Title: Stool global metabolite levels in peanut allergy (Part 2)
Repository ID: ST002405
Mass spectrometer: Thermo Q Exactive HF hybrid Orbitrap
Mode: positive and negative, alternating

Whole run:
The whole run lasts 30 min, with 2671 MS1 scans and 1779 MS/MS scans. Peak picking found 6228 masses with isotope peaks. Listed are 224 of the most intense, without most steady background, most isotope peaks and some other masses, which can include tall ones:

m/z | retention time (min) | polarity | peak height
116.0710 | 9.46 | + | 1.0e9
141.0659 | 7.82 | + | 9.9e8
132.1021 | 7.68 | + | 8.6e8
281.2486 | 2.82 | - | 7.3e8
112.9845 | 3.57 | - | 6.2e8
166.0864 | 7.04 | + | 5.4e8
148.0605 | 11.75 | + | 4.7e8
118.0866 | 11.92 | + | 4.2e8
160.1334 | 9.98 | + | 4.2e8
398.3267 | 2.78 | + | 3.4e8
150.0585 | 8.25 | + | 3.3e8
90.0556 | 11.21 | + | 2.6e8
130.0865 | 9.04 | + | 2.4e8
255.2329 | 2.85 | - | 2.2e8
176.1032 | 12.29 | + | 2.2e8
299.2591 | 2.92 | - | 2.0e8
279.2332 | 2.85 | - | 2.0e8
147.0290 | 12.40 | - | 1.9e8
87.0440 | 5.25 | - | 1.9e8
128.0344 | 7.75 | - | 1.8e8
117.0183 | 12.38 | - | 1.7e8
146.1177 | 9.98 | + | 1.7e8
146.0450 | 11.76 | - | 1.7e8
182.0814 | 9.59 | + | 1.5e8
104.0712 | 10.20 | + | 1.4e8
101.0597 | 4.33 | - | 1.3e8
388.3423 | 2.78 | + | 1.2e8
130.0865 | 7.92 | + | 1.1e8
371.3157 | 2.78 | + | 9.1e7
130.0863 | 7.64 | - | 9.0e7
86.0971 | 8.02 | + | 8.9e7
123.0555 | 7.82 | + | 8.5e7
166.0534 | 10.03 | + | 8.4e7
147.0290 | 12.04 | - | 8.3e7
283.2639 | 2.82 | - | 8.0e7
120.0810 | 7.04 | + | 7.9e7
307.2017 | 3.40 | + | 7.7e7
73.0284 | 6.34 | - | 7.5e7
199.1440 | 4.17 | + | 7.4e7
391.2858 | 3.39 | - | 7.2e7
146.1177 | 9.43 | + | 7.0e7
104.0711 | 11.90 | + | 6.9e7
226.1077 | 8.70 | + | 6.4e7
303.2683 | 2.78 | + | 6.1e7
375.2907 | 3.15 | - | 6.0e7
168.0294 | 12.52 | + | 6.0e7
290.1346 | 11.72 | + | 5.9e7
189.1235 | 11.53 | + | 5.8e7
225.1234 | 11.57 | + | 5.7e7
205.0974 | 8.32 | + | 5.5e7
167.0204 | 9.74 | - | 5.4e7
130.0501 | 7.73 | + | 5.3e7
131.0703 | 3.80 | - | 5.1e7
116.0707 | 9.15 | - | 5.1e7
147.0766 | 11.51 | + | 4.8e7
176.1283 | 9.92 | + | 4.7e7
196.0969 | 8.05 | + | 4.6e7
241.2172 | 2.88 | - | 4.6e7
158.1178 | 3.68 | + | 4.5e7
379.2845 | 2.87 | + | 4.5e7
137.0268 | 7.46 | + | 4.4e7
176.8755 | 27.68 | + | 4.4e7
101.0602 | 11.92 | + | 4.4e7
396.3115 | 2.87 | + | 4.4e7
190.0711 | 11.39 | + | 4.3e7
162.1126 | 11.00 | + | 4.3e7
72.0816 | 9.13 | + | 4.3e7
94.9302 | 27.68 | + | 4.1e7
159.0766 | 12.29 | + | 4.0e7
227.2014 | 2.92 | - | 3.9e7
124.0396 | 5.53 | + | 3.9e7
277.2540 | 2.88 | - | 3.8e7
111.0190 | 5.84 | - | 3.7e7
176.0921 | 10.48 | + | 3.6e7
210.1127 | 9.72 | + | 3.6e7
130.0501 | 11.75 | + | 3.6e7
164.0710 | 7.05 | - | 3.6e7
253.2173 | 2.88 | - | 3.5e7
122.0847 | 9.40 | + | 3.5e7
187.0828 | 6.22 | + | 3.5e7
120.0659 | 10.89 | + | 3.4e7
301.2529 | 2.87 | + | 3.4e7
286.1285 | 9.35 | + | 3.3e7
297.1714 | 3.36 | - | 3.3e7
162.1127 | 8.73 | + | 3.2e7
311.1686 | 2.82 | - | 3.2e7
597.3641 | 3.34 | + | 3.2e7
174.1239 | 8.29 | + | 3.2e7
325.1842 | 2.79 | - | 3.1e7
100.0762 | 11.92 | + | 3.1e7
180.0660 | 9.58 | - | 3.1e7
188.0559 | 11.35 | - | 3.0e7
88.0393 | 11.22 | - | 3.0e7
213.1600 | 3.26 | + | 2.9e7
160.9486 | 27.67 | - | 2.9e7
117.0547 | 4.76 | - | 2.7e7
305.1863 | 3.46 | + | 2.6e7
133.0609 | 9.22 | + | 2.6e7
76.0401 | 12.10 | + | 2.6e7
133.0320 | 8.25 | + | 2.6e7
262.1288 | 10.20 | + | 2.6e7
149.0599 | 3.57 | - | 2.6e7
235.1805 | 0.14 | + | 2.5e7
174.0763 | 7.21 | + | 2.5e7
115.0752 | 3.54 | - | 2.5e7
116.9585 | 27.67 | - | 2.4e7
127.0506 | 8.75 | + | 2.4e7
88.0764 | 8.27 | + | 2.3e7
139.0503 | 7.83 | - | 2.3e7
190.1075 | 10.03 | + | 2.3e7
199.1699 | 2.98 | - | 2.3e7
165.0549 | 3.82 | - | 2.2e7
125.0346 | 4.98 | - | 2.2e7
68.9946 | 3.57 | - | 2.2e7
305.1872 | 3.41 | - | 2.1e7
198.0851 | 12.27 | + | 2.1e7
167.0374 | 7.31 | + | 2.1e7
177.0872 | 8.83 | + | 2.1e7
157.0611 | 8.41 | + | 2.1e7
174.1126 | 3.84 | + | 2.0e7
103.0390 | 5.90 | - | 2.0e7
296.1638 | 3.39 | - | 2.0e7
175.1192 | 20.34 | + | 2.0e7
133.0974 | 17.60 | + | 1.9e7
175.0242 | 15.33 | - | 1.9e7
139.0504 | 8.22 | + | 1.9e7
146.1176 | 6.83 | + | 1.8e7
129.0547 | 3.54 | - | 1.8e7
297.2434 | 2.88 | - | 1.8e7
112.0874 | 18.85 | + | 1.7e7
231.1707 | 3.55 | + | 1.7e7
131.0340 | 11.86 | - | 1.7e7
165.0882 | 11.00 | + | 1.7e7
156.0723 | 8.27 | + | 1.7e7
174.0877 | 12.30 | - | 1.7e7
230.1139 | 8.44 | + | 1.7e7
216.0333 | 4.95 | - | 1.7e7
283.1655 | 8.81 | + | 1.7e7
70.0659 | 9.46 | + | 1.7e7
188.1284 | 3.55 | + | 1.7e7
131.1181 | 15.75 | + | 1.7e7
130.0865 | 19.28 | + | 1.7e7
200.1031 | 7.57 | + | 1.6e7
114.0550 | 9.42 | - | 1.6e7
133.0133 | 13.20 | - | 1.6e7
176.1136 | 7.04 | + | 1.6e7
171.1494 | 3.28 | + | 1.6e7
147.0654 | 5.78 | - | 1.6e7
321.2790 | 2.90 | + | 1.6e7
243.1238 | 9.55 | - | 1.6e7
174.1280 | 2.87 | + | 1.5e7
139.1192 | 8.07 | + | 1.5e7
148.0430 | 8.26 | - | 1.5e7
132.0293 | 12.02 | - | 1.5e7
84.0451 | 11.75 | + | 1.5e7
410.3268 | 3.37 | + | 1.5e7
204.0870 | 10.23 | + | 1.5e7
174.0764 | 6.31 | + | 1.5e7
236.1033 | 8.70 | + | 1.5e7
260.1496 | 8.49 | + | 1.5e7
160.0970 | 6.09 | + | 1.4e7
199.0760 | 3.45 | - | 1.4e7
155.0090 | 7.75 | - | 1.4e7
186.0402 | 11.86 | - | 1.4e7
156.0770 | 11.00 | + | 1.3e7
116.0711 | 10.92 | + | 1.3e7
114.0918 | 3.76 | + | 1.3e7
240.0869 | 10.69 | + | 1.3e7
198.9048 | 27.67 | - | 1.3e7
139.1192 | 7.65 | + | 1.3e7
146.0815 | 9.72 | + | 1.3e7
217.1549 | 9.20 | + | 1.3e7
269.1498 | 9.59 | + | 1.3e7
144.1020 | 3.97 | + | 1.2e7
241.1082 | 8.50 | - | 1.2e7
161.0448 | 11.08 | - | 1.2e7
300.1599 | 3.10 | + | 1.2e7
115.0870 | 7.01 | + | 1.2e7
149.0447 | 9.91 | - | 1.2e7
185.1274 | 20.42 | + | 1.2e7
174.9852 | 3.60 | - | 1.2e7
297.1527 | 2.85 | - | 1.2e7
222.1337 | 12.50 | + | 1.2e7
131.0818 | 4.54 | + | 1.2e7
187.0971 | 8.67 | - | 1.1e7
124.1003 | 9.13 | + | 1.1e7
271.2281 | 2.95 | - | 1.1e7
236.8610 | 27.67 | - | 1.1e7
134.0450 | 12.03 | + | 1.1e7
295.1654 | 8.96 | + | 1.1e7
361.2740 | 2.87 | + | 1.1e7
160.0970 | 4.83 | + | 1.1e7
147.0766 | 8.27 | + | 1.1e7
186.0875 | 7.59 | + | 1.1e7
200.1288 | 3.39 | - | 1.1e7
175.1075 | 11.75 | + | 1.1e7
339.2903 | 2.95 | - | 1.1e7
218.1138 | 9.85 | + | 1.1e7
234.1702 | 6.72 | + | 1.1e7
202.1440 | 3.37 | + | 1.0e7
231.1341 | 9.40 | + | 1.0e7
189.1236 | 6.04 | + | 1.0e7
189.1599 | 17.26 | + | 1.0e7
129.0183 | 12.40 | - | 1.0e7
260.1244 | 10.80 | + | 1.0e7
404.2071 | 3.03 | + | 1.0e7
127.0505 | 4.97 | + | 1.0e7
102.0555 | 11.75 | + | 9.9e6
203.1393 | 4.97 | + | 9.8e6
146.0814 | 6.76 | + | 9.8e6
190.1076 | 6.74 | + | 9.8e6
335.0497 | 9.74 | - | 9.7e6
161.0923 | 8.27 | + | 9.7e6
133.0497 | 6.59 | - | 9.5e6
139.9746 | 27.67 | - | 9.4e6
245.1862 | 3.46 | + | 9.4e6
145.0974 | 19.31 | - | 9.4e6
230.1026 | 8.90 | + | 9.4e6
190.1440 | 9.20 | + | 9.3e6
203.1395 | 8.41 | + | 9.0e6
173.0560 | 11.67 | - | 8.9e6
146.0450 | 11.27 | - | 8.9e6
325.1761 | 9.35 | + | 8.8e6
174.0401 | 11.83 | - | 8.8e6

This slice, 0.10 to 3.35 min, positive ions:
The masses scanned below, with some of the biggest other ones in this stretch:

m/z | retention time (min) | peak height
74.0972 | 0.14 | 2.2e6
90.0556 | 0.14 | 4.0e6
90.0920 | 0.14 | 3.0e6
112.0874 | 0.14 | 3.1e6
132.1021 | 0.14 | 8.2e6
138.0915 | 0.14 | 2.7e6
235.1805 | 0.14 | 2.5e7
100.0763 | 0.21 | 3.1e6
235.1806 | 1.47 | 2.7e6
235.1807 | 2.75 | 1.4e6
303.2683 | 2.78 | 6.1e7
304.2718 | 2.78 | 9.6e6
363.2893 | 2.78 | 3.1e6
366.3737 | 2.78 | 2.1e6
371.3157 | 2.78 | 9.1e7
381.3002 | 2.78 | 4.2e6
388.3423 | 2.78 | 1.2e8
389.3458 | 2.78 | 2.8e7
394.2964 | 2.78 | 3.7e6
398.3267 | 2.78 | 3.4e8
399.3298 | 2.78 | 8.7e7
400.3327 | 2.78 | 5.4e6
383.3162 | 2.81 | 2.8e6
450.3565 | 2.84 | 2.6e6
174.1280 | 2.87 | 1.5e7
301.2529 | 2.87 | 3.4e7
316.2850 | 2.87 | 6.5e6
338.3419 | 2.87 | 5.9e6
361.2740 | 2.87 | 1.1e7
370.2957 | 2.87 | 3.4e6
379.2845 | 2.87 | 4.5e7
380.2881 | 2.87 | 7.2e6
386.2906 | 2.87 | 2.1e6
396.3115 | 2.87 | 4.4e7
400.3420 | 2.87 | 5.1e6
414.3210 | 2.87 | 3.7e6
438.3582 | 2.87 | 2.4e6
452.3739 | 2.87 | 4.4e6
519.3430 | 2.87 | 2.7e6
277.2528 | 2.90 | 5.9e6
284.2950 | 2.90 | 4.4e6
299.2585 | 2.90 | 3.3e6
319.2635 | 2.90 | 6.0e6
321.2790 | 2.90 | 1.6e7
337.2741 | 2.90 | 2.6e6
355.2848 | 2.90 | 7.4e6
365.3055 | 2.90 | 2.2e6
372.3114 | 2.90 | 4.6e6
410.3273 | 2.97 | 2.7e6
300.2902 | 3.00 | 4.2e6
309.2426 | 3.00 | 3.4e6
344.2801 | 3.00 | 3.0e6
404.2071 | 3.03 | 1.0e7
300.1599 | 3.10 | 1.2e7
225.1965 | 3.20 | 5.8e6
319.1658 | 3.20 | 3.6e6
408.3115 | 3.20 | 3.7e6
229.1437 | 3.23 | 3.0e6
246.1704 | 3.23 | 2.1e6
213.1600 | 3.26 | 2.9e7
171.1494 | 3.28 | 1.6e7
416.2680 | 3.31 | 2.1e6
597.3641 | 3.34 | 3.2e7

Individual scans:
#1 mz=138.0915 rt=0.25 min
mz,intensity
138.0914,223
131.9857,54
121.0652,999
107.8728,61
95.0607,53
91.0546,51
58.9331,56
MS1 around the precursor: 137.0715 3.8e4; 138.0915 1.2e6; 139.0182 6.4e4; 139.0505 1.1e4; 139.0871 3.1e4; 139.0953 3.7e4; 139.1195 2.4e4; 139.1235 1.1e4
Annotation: The ion is C8H12NO+. Confidence 0.99.
Peaks: 138.0914 C8H12NO+ precursor; 121.0652 C8H9O+ (NH3 lost); 91.0546 C7H7+ (CH5NO lost)

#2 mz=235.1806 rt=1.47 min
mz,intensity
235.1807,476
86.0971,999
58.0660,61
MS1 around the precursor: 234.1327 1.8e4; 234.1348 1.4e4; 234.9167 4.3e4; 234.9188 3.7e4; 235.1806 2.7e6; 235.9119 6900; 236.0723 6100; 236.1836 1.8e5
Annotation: Ion C14H23N2O+, likely [M+H]+ of C14H22N2O; structure open. Confidence 0.99.
Peaks: 235.1807 C14H23N2O+ precursor; 86.0971 C5H12N+; 58.0660 C3H8N+

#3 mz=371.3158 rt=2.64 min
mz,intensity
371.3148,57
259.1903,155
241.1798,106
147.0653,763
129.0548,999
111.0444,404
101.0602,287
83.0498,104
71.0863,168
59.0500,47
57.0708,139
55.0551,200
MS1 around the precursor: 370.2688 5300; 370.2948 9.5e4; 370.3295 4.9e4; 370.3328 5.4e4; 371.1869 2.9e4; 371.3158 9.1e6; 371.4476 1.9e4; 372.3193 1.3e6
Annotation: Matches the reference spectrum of Di(2-ethylhexyl) adipate. Formula C22H42O4, ion [M+H]+, structure C(CCC(=O)OCC(CC)CCCC)CC(=O)OCC(CC)CCCC.
Peaks: 371.3148 C22H43O4+ precursor; 259.1903 C14H27O4+ (piece *OC(=O)CCCCC(=O)OCC(CC)CCCC); 241.1798 C14H25O3+ (piece *C(=O)CCCCC(=O)OCC(CC)CCCC); 147.0653 C6H11O4+; 129.0548 C6H9O3+; 111.0444 C6H7O2+; 101.0602 C5H9O2+; 83.0498 C5H7O+; 71.0863 C5H11+; 59.0500 C3H7O+; 57.0708 C4H9+ (piece *CCCC); 55.0551 C4H7+

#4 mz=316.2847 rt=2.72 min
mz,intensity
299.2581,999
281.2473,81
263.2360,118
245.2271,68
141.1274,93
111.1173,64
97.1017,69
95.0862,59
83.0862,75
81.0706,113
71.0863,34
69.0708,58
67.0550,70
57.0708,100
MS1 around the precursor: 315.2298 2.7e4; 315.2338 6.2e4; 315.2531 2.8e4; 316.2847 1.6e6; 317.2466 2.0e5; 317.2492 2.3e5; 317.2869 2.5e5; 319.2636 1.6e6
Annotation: The ion is C18H38NO3+. Confidence 1.00.
Peaks: 299.2581 C18H35O3+ (NH3 lost); 281.2473 C18H33O2+ (H2O + NH3 lost); 263.2360 C18H31O+ (2 H2O + NH3 lost); 245.2271 C18H29+; 141.1274 C9H17O+; 111.1173 C8H15+; 97.1017 C7H13+; 95.0862 C7H11+; 83.0862 C6H11+; 81.0706 C6H9+; 69.0708 C5H9+; 67.0550 C5H7+; 57.0708 C4H9+

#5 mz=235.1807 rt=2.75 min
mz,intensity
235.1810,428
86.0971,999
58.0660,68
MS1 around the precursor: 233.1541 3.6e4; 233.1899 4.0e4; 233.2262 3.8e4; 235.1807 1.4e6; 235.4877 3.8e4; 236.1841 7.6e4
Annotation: Ion C14H23N2O+, likely [M+H]+ of C14H22N2O; structure open. Confidence 0.94.
Peaks: 235.1810 C14H23N2O+ precursor; 86.0971 C5H12N+; 58.0660 C3H8N+

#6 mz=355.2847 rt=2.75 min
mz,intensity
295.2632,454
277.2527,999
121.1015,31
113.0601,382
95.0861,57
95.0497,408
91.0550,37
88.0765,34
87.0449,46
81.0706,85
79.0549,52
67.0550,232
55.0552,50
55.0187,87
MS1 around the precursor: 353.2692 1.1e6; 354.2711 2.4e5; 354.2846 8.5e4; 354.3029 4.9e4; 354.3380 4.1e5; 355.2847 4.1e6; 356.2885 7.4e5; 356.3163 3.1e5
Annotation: Ion C21H39O4+, likely [M+H]+ of C21H38O4; structure open. Confidence 0.90.
Peaks: 295.2632 C19H35O2+ (C2H4O2 lost); 277.2527 C19H33O+ (C2H6O3 lost); 113.0601 C6H9O2+; 95.0861 C7H11+; 95.0497 C6H7O+; 87.0449 C4H7O2+; 81.0706 C6H9+; 79.0549 C6H7+; 67.0550 C5H7+; 55.0552 C4H7+; 55.0187 C3H3O+
Candidates for C21H38O4 [M+H]+, with the chance of each: Persenone B, CCCCCCCCCCCCCC=CC(=O)CC(O)COC(C)=O, p=38%; [(2R,3R,4R)-2-methyl-5-oxo-4-tetradecyloxolan-3-yl] acetate, CCCCCCCCCCCCCCC1C(=O)OC(C)C1OC(C)=O, p=4%; 7-(2-hydroxytetradecyl)-2,6-dioxabicyclo[3.3.1]nonan-3-one, CCCCCCCCCCCCC(O)CC1CC2CC(CC(=O)O2)O1, p=3%; none of these, p=55%

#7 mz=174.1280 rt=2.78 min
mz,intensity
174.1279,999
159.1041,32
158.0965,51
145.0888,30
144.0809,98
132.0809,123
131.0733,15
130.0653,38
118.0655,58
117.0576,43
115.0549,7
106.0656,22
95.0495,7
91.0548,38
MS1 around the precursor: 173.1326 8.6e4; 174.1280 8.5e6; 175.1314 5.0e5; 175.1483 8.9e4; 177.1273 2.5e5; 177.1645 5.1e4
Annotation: [M+H]+ of 2,2,4-Trimethyl-1,2-dihydroquinoline (C12H15N); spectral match. CC1=CC(C)(C)Nc2ccccc21.
Peaks: 174.1279 C12H16N+ precursor; 159.1041 C11H13N+•; 158.0965 C11H12N+ (CH4 lost); 145.0888 C10H11N+•; 144.0809 C10H10N+ (C2H6 lost); 132.0809 C9H10N+ (C3H6 lost); 131.0733 C9H9N+•; 130.0653 C9H8N+ (C3H8 lost); 118.0655 C8H8N+ (C4H8 lost); 117.0576 C8H7N+•; 115.0549 C9H7+ (C3H9N lost); 106.0656 C7H8N+ (C5H8 lost); 91.0548 C7H7+ (C5H9N lost)

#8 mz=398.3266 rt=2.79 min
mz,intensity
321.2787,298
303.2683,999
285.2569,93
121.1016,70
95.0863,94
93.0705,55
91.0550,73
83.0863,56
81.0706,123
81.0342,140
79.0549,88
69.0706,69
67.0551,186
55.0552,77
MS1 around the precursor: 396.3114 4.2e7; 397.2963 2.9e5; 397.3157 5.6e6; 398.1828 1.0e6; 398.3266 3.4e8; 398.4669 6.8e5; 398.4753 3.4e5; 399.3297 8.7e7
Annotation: Ion C23H44NO4+, likely [M+NH4]+ of C23H40O4; structure open. Confidence 0.95.
Peaks: 321.2787 C21H37O2+ (C2H7NO2 lost); 303.2683 C21H35O+; 285.2569 C21H33+; 121.1016 C9H13+; 95.0863 C7H11+; 93.0705 C7H9+; 91.0550 C7H7+; 83.0863 C6H11+; 81.0706 C6H9+; 81.0342 C5H5O+; 79.0549 C6H7+; 69.0706 C5H9+; 67.0551 C5H7+; 55.0552 C4H7+

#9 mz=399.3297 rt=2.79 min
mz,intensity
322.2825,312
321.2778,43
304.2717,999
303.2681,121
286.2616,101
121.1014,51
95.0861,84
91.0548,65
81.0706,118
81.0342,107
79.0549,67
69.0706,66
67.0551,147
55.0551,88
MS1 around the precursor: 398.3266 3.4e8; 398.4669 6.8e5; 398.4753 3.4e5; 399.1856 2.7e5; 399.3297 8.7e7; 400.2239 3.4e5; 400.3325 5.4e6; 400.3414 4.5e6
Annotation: The ion is C23H44NO4+. What was isolated is the M+1 isotope of that ion.

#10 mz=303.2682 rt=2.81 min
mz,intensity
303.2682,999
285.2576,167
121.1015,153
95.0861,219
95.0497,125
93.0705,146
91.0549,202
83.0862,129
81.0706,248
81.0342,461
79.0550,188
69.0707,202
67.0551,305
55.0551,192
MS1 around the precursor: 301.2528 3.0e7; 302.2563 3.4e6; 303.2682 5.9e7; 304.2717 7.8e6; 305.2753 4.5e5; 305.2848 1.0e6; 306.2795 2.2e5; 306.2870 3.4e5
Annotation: Elutes with scan 8, which has this ion among its fragments, so it may be a piece broken off in the ion source. Without that clue: The ion is C21H35O+. Confidence 1.00.
Peaks: 303.2682 C21H35O+ precursor; 285.2576 C21H33+ (H2O lost); 121.1015 C9H13+; 95.0861 C7H11+; 95.0497 C6H7O+; 93.0705 C7H9+; 91.0549 C7H7+; 83.0862 C6H11+; 81.0706 C6H9+; 81.0342 C5H5O+; 79.0550 C6H7+; 69.0707 C5H9+; 67.0551 C5H7+; 55.0551 C4H7+

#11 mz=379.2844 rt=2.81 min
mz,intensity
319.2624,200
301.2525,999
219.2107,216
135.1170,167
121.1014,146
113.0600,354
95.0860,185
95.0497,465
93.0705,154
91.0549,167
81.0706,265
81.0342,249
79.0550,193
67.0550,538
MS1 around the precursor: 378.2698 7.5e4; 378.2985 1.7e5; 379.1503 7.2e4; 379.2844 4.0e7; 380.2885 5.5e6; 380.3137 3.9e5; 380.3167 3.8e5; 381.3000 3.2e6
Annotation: The ion is C23H39O4+. Confidence 1.00.
Peaks: 319.2624 C21H35O2+ (C2H4O2 lost); 301.2525 C21H33O+ (C2H6O3 lost); 219.2107 C16H27+; 135.1170 C10H15+; 121.1014 C9H13+; 113.0600 C6H9O2+; 95.0860 C7H11+; 95.0497 C6H7O+; 93.0705 C7H9+; 91.0549 C7H7+; 81.0706 C6H9+; 81.0342 C5H5O+; 79.0550 C6H7+; 67.0550 C5H7+

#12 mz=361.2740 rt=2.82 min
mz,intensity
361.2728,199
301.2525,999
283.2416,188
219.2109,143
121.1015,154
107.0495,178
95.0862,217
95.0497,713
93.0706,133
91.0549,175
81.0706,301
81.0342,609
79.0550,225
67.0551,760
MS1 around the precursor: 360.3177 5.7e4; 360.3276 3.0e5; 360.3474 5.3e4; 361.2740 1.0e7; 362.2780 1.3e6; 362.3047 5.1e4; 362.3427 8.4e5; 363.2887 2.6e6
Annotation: Appears at about the same time as scan 11, and together they fit one molecule, C23H38O4, as [M+H]+ there and [M+H-H2O]+ here. The ion is then C23H37O3+.
Peaks: 361.2728 C23H37O3+ precursor; 301.2525 C21H33O+ (C2H4O2 lost); 283.2416 C21H31+ (C2H6O3 lost); 219.2109 C16H27+; 121.1015 C9H13+; 107.0495 C7H7O+; 95.0862 C7H11+; 95.0497 C6H7O+; 93.0706 C7H9+; 91.0549 C7H7+; 81.0706 C6H9+; 81.0342 C5H5O+; 79.0550 C6H7+; 67.0551 C5H7+

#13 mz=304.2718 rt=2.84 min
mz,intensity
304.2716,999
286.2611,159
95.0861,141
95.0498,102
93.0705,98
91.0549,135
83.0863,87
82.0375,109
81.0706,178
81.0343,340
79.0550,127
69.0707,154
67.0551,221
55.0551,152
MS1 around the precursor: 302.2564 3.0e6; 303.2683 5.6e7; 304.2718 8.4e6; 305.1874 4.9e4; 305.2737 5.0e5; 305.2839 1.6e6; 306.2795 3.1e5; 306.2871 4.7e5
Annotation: The ion is C21H35O+. What was isolated is the M+1 isotope of that ion. Confidence 0.94.

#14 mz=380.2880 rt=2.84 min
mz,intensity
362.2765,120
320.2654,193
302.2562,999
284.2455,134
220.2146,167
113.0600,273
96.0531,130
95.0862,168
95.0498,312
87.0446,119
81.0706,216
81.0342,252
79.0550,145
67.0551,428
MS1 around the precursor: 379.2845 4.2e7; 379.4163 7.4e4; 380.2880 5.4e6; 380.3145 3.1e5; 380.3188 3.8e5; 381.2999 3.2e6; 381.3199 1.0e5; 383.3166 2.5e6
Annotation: Ion C23H39O4+, likely [M+H]+ of C23H38O4; structure open. What was isolated is the M+1 isotope of that ion. Confidence 0.81.

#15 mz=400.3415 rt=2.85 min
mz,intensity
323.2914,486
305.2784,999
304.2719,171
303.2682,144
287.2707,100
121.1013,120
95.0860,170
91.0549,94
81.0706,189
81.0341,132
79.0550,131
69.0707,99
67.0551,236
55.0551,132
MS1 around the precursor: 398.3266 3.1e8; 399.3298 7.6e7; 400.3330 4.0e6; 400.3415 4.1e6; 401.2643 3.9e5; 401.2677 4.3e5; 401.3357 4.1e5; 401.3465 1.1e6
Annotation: Low-mass fragments fit 121.1013 C9H13+, 95.0860 C7H11+, 91.0549 C7H7+, 81.0706 C6H9+, 81.0341 C5H5O+, 79.0550 C6H7+, 69.0707 C5H9+, 67.0551 C5H7+, 55.0551 C4H7+. The spectrum may be mixed.

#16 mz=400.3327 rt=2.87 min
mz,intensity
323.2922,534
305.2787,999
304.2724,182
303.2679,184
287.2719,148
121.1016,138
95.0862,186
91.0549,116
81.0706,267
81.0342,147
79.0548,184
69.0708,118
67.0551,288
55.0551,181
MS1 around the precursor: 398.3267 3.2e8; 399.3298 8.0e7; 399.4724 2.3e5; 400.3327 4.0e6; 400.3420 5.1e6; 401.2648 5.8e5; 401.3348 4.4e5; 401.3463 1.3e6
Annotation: Low-mass fragments fit 121.1016 C9H13+, 95.0862 C7H11+, 91.0549 C7H7+, 81.0706 C6H9+, 81.0342 C5H5O+, 79.0548 C6H7+, 69.0708 C5H9+, 67.0551 C5H7+, 55.0551 C4H7+. The spectrum may be mixed.

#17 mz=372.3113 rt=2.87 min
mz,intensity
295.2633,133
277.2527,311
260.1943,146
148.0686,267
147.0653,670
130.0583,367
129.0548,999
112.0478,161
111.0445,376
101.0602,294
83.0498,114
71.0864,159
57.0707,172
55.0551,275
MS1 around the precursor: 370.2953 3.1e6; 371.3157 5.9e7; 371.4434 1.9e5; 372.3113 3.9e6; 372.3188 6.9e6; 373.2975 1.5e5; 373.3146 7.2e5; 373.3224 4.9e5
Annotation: Comes out with scan 6, and together they fit one molecule, C21H38O4, as [M+H]+ there and [M+NH4]+ here. That would make the ion C21H42NO4+.
Peaks: 295.2633 C19H35O2+ (C2H7NO2 lost); 277.2527 C19H33O+; 147.0653 C6H11O4+; 129.0548 C6H9O3+; 111.0445 C6H7O2+; 101.0602 C5H9O2+; 83.0498 C5H7O+; 71.0864 C5H11+; 57.0707 C4H9+; 55.0551 C4H7+
Candidates for C21H38O4 [M+NH4]+, with the chance of each: 6-O-cycloheptyl 1-O-octyl hexanedioate, CCCCCCCCOC(=O)CCCCC(=O)OC1CCCCCC1, p=13%; none of these, p=87%

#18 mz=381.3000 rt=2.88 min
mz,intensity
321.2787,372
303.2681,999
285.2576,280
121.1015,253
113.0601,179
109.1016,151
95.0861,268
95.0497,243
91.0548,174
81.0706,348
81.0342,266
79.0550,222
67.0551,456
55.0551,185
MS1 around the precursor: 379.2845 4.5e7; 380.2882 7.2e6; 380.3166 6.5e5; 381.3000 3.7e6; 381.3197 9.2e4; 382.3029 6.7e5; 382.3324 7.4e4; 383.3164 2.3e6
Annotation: Appears at about the same time as scan 8, and the two masses fit one molecule, C23H40O4, as [M+NH4]+ there and [M+H]+ here. That would make the ion C23H41O4+.
Peaks: 321.2787 C21H37O2+ (C2H4O2 lost); 303.2681 C21H35O+ (C2H6O3 lost); 285.2576 C21H33+; 121.1015 C9H13+; 113.0601 C6H9O2+; 109.1016 C8H13+; 95.0861 C7H11+; 95.0497 C6H7O+; 91.0548 C7H7+; 81.0706 C6H9+; 81.0342 C5H5O+; 79.0550 C6H7+; 67.0551 C5H7+; 55.0551 C4H7+

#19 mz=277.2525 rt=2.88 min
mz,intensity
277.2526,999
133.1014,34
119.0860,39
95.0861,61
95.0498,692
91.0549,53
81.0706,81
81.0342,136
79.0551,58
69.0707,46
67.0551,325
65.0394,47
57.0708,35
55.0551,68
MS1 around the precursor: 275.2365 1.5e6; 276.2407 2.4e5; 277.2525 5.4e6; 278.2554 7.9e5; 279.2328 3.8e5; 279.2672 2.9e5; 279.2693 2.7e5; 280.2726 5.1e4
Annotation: Appears at about the same time as scan 6, which has this ion among its fragments, so it may be a piece formed before the scan. Without that clue: The ion is C19H33O+. Confidence 1.00.
Peaks: 277.2526 C19H33O+ precursor; 133.1014 C10H13+; 119.0860 C9H11+; 95.0861 C7H11+; 95.0498 C6H7O+; 91.0549 C7H7+; 81.0706 C6H9+; 81.0342 C5H5O+; 79.0551 C6H7+; 69.0707 C5H9+; 67.0551 C5H7+; 65.0394 C5H5+; 57.0708 C4H9+; 55.0551 C4H7+

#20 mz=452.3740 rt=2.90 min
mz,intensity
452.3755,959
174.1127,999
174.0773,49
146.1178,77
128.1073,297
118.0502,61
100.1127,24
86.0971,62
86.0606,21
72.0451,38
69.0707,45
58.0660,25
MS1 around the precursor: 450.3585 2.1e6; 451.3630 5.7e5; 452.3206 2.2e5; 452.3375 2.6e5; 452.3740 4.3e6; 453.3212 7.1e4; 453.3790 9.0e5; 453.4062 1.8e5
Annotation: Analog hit: FA 19:1 amide of leucine | [M+H]+ | delta +42.0106 | +C2H2O. Likely C27H49NO4, observed as [M+H]+. Treat the relationship as a lead only.
Peaks: 452.3755 C27H50NO4+ precursor; 174.1127 C8H16NO3+; 128.1073 C7H14NO+; 86.0971 C5H12N+; 86.0606 C4H8NO+; 69.0707 C5H9+

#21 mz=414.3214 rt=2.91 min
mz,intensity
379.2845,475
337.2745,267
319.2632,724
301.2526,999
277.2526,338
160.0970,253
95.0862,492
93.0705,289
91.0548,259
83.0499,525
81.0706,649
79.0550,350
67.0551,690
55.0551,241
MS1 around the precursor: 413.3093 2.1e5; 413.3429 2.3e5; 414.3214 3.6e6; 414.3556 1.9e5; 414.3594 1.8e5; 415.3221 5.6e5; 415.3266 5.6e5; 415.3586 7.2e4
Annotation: Best ion formula, uncertain: C23H44NO5+. Confidence 0.70.
Peaks: 379.2845 C23H39O4+ (H2O + NH3 lost); 337.2745 C21H37O3+ (C2H7NO2 lost); 319.2632 C21H35O2+; 301.2526 C21H33O+; 277.2526 C19H33O+; 160.0970 C7H14NO3+; 95.0862 C7H11+; 93.0705 C7H9+; 91.0548 C7H7+; 83.0499 C5H7O+; 81.0706 C6H9+; 79.0550 C6H7+; 67.0551 C5H7+; 55.0551 C4H7+

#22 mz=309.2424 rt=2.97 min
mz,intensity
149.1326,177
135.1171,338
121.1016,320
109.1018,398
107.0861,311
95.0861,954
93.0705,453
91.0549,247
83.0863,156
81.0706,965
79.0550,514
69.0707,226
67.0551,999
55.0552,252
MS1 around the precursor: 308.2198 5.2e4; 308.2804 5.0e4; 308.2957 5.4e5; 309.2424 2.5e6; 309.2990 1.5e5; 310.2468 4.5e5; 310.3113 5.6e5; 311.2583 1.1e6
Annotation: The ion is C19H33O3+. Confidence 1.00.
Peaks: 149.1326 C11H17+; 135.1171 C10H15+; 121.1016 C9H13+; 109.1018 C8H13+; 107.0861 C8H11+; 95.0861 C7H11+; 93.0705 C7H9+; 91.0549 C7H7+; 83.0863 C6H11+; 81.0706 C6H9+; 79.0550 C6H7+; 69.0707 C5H9+; 67.0551 C5H7+; 55.0552 C4H7+

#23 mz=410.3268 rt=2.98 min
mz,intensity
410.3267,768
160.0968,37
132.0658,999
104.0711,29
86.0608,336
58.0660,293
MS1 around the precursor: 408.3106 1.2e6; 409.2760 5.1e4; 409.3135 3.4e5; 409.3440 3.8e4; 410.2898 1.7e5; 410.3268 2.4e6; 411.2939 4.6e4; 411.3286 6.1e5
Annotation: Best ion formula, uncertain: C24H44NO4+. Confidence 0.67.
Peaks: 410.3267 C24H44NO4+ precursor; 132.0658 C5H10NO3+; 86.0608 C4H8NO+; 58.0660 C3H8N+

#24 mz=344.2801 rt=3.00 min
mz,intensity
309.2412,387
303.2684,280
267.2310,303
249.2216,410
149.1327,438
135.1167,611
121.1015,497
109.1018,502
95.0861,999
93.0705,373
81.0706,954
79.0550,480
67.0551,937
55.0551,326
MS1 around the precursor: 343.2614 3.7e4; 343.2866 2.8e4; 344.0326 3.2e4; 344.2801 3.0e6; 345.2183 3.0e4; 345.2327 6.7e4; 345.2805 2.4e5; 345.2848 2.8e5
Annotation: The ion is C19H38NO4+. Confidence 1.00.
Peaks: 309.2412 C19H33O3+ (H2O + NH3 lost); 267.2310 C17H31O2+ (C2H7NO2 lost); 249.2216 C17H29O+; 149.1327 C11H17+; 135.1167 C10H15+; 121.1015 C9H13+; 109.1018 C8H13+; 95.0861 C7H11+; 93.0705 C7H9+; 81.0706 C6H9+; 79.0550 C6H7+; 67.0551 C5H7+; 55.0551 C4H7+

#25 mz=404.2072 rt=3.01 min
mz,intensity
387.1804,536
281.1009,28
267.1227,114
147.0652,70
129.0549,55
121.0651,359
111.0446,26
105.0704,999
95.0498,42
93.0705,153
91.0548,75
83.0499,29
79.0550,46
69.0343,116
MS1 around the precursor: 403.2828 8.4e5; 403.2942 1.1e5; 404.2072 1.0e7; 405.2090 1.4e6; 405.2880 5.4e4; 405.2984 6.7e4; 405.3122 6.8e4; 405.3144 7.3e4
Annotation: Ion C22H30NO6+, likely [M+NH4]+ of C22H26O6; structure open. Confidence 0.99.
Peaks: 387.1804 C22H27O6+ (NH3 lost); 267.1227 C14H19O5+; 147.0652 C6H11O4+; 129.0549 C6H9O3+; 121.0651 C8H9O+; 105.0704 C8H9+; 95.0498 C6H7O+; 93.0705 C7H9+; 91.0548 C7H7+; 79.0550 C6H7+; 69.0343 C4H5O+
Candidates for C22H26O6 [M+NH4]+, with the chance of each: Cc1ccc(C2OC3COC(c4ccc(C)cc4)OC3C(C(O)CO)O2)cc1, p=47%; Cc1cccc(C2OC3COC(c4cccc(C)c4)OC3C(C(O)CO)O2)c1, p=6%; Cc1ccccc1C1OC2COC(c3ccccc3C)OC2C(C(O)CO)O1, p=5%; Cc1ccc(C2OCC(C3OC(c4ccc(C)cc4)OC3C(O)CO)O2)cc1, p=4%; none of these, p=38%

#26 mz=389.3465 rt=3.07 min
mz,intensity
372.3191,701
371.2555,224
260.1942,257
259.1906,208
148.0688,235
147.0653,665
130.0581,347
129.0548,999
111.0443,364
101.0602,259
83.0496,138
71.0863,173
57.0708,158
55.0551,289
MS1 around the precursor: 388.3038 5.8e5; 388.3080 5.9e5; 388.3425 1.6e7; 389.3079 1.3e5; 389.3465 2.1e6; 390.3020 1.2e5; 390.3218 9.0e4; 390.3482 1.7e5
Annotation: Tentatively Di(2-ethylhexyl) adipate, CCCCC(CC)COC(=O)CCCCC(=O)OCC(CC)CCCC (C22H42O4, [M+NH4]+). Confidence 0.70. Class: Fatty Acyls. What was isolated is the M+1 isotope of that ion.

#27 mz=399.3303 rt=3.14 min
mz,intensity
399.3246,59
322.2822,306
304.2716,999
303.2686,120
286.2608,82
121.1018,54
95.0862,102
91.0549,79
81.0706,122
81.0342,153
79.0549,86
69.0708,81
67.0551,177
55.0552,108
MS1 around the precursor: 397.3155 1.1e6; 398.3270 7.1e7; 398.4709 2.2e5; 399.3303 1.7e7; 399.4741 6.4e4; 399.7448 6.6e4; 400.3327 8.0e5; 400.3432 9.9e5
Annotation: Low-mass fragments fit 121.1018 C9H13+, 95.0862 C7H11+, 91.0549 C7H7+, 81.0706 C6H9+, 81.0342 C5H5O+, 79.0549 C6H7+, 69.0708 C5H9+, 67.0551 C5H7+, 55.0552 C4H7+.

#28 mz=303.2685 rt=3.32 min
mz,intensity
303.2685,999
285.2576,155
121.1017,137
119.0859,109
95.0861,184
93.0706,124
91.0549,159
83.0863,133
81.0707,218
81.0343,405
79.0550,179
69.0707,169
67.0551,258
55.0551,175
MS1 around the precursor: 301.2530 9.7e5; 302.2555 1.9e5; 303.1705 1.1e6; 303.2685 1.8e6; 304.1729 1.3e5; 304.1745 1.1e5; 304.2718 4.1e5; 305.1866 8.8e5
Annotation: This mass peaks at the same time as that of scan 8, which has this ion among its fragments, so it may be a piece broken off in the ion source. From this scan alone: The ion is C21H35O+. Confidence 1.00.
Peaks: 303.2685 C21H35O+ precursor; 285.2576 C21H33+ (H2O lost); 121.1017 C9H13+; 119.0859 C9H11+; 95.0861 C7H11+; 93.0706 C7H9+; 91.0549 C7H7+; 83.0863 C6H11+; 81.0707 C6H9+; 81.0343 C5H5O+; 79.0550 C6H7+; 69.0707 C5H9+; 67.0551 C5H7+; 55.0551 C4H7+
Candidates for C21H34O [M+H]+, with the chance of each: 2-[(8Z,11Z)-heptadeca-8,11-dienyl]furan, CCCCCC=CCC=CCCCCCCCc1ccco1, p=11%; none of these, p=89%

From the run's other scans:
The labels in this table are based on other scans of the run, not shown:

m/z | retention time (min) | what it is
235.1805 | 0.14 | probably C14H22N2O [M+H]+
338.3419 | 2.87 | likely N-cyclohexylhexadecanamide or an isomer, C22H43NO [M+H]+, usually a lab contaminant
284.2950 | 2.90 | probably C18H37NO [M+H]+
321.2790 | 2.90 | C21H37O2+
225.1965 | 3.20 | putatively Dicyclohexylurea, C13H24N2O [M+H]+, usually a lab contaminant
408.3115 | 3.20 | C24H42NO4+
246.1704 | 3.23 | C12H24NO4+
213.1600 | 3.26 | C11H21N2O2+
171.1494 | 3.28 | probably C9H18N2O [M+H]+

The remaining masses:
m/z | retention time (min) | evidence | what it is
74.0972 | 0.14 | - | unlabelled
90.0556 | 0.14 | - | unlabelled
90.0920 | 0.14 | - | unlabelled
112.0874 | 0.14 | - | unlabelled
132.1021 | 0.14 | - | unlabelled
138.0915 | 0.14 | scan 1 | C8H12NO+
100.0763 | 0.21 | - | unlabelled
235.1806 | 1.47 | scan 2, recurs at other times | probably C14H22N2O [M+H]+ (perhaps background, or a peak's tail)
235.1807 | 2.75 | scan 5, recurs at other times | probably C14H22N2O [M+H]+ (perhaps background, or a peak's tail)
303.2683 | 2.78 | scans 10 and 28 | C21H35O+
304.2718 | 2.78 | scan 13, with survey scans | probably an isotope peak of 303.2683
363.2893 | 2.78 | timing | probably [M+H-H2O]+ of the molecule that gives 381.3002 (tentatively C23H40O4)
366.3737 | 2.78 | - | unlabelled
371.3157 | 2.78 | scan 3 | putatively Di(2-ethylhexyl) adipate, C22H42O4 [M+H]+, usually a lab contaminant
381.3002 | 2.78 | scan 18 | tentatively C23H41O4+, which with 398.3267 and 363.2893 fits [M+H]+ of C23H40O4
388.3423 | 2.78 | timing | probably [M+NH4]+ of the molecule that gives 371.3157 (putatively Di(2-ethylhexyl) adipate), usually a lab contaminant
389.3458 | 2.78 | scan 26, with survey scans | probably an isotope peak of 388.3423
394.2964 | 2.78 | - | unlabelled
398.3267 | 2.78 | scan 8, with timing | probably [M+NH4]+ of the molecule that gives 381.3002 (tentatively C23H40O4)
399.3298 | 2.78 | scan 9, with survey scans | probably an isotope peak of 398.3267
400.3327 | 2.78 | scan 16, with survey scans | probably an isotope peak of 398.3267
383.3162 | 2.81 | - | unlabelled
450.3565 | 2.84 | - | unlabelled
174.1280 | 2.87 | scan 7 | putatively 2,2,4-Trimethyl-1,2-dihydroquinoline, C12H15N [M+H]+, usually a lab contaminant
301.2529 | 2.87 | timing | probably an in-source fragment of the molecule that gives 379.2845 (C23H38O4)
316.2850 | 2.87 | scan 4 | C18H38NO3+
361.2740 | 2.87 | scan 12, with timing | probably [M+H-H2O]+ of the molecule that gives 379.2845 (C23H38O4)
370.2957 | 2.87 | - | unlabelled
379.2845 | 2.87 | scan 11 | C23H39O4+, which with 396.3115, 361.2740, 301.2529 and 319.2635 fits [M+H]+ of C23H38O4
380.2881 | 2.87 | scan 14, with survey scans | probably an isotope peak of 379.2845
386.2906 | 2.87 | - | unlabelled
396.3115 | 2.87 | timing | probably [M+NH4]+ of the molecule that gives 379.2845 (C23H38O4)
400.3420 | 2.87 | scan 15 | unlabelled
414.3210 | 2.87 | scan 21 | tentatively C23H44NO5+, which with 337.2741 fits [M+NH4]+ of C23H40O5
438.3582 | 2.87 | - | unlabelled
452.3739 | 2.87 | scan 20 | probably C27H49NO4 [M+H]+
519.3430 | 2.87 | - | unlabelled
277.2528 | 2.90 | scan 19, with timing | C19H33O+, probably an in-source fragment of the molecule that gives 355.2848 (C21H38O4)
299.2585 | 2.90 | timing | probably an in-source fragment of the molecule that gives 316.2850 (C18H38NO3+)
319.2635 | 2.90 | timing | probably an in-source fragment of the molecule that gives 379.2845 (C23H38O4)
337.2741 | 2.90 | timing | probably an in-source fragment of the molecule that gives 414.3210 (tentatively C23H40O5)
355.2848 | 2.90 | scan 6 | probably C21H38O4 [M+H]+
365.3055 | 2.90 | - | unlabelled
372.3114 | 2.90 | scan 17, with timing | probably [M+NH4]+ of the molecule that gives 355.2848 (C21H38O4)
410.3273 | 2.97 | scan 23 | tentatively C24H44NO4+
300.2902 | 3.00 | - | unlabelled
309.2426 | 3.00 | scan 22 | C19H33O3+
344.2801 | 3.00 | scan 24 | C19H38NO4+
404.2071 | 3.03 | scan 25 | probably C22H26O6 [M+NH4]+
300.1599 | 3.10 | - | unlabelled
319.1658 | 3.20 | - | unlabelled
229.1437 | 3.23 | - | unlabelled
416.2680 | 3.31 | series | probably an ethoxylated polymer, one of a series with steps of C2H4O
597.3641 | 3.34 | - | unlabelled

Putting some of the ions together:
- At 2.78 min, 2 masses probably come from one molecule, putatively Di(2-ethylhexyl) adipate (C22H42O4), usually a lab contaminant: 371.3157 [M+H]+ and 388.3423 [M+NH4]+.
- At 2.78 min, 3 masses probably come from one molecule, C23H40O4: 381.3002 [M+H]+, 398.3267 [M+NH4]+ and 363.2893 [M+H-H2O]+.
- At 2.87 min, 5 masses probably come from one molecule, C23H38O4: 379.2845 [M+H]+, 396.3115 [M+NH4]+, 361.2740 [M+H-H2O]+, 301.2529 fragment and 319.2635 fragment.
- At 2.87 min, 2 masses probably come from one molecule, C23H40O5: 414.3210 [M+NH4]+ and 337.2741 fragment.
- At 2.90 min, 3 masses probably come from one molecule, C21H38O4: 355.2848 [M+H]+, 372.3114 [M+NH4]+ and 277.2528 fragment.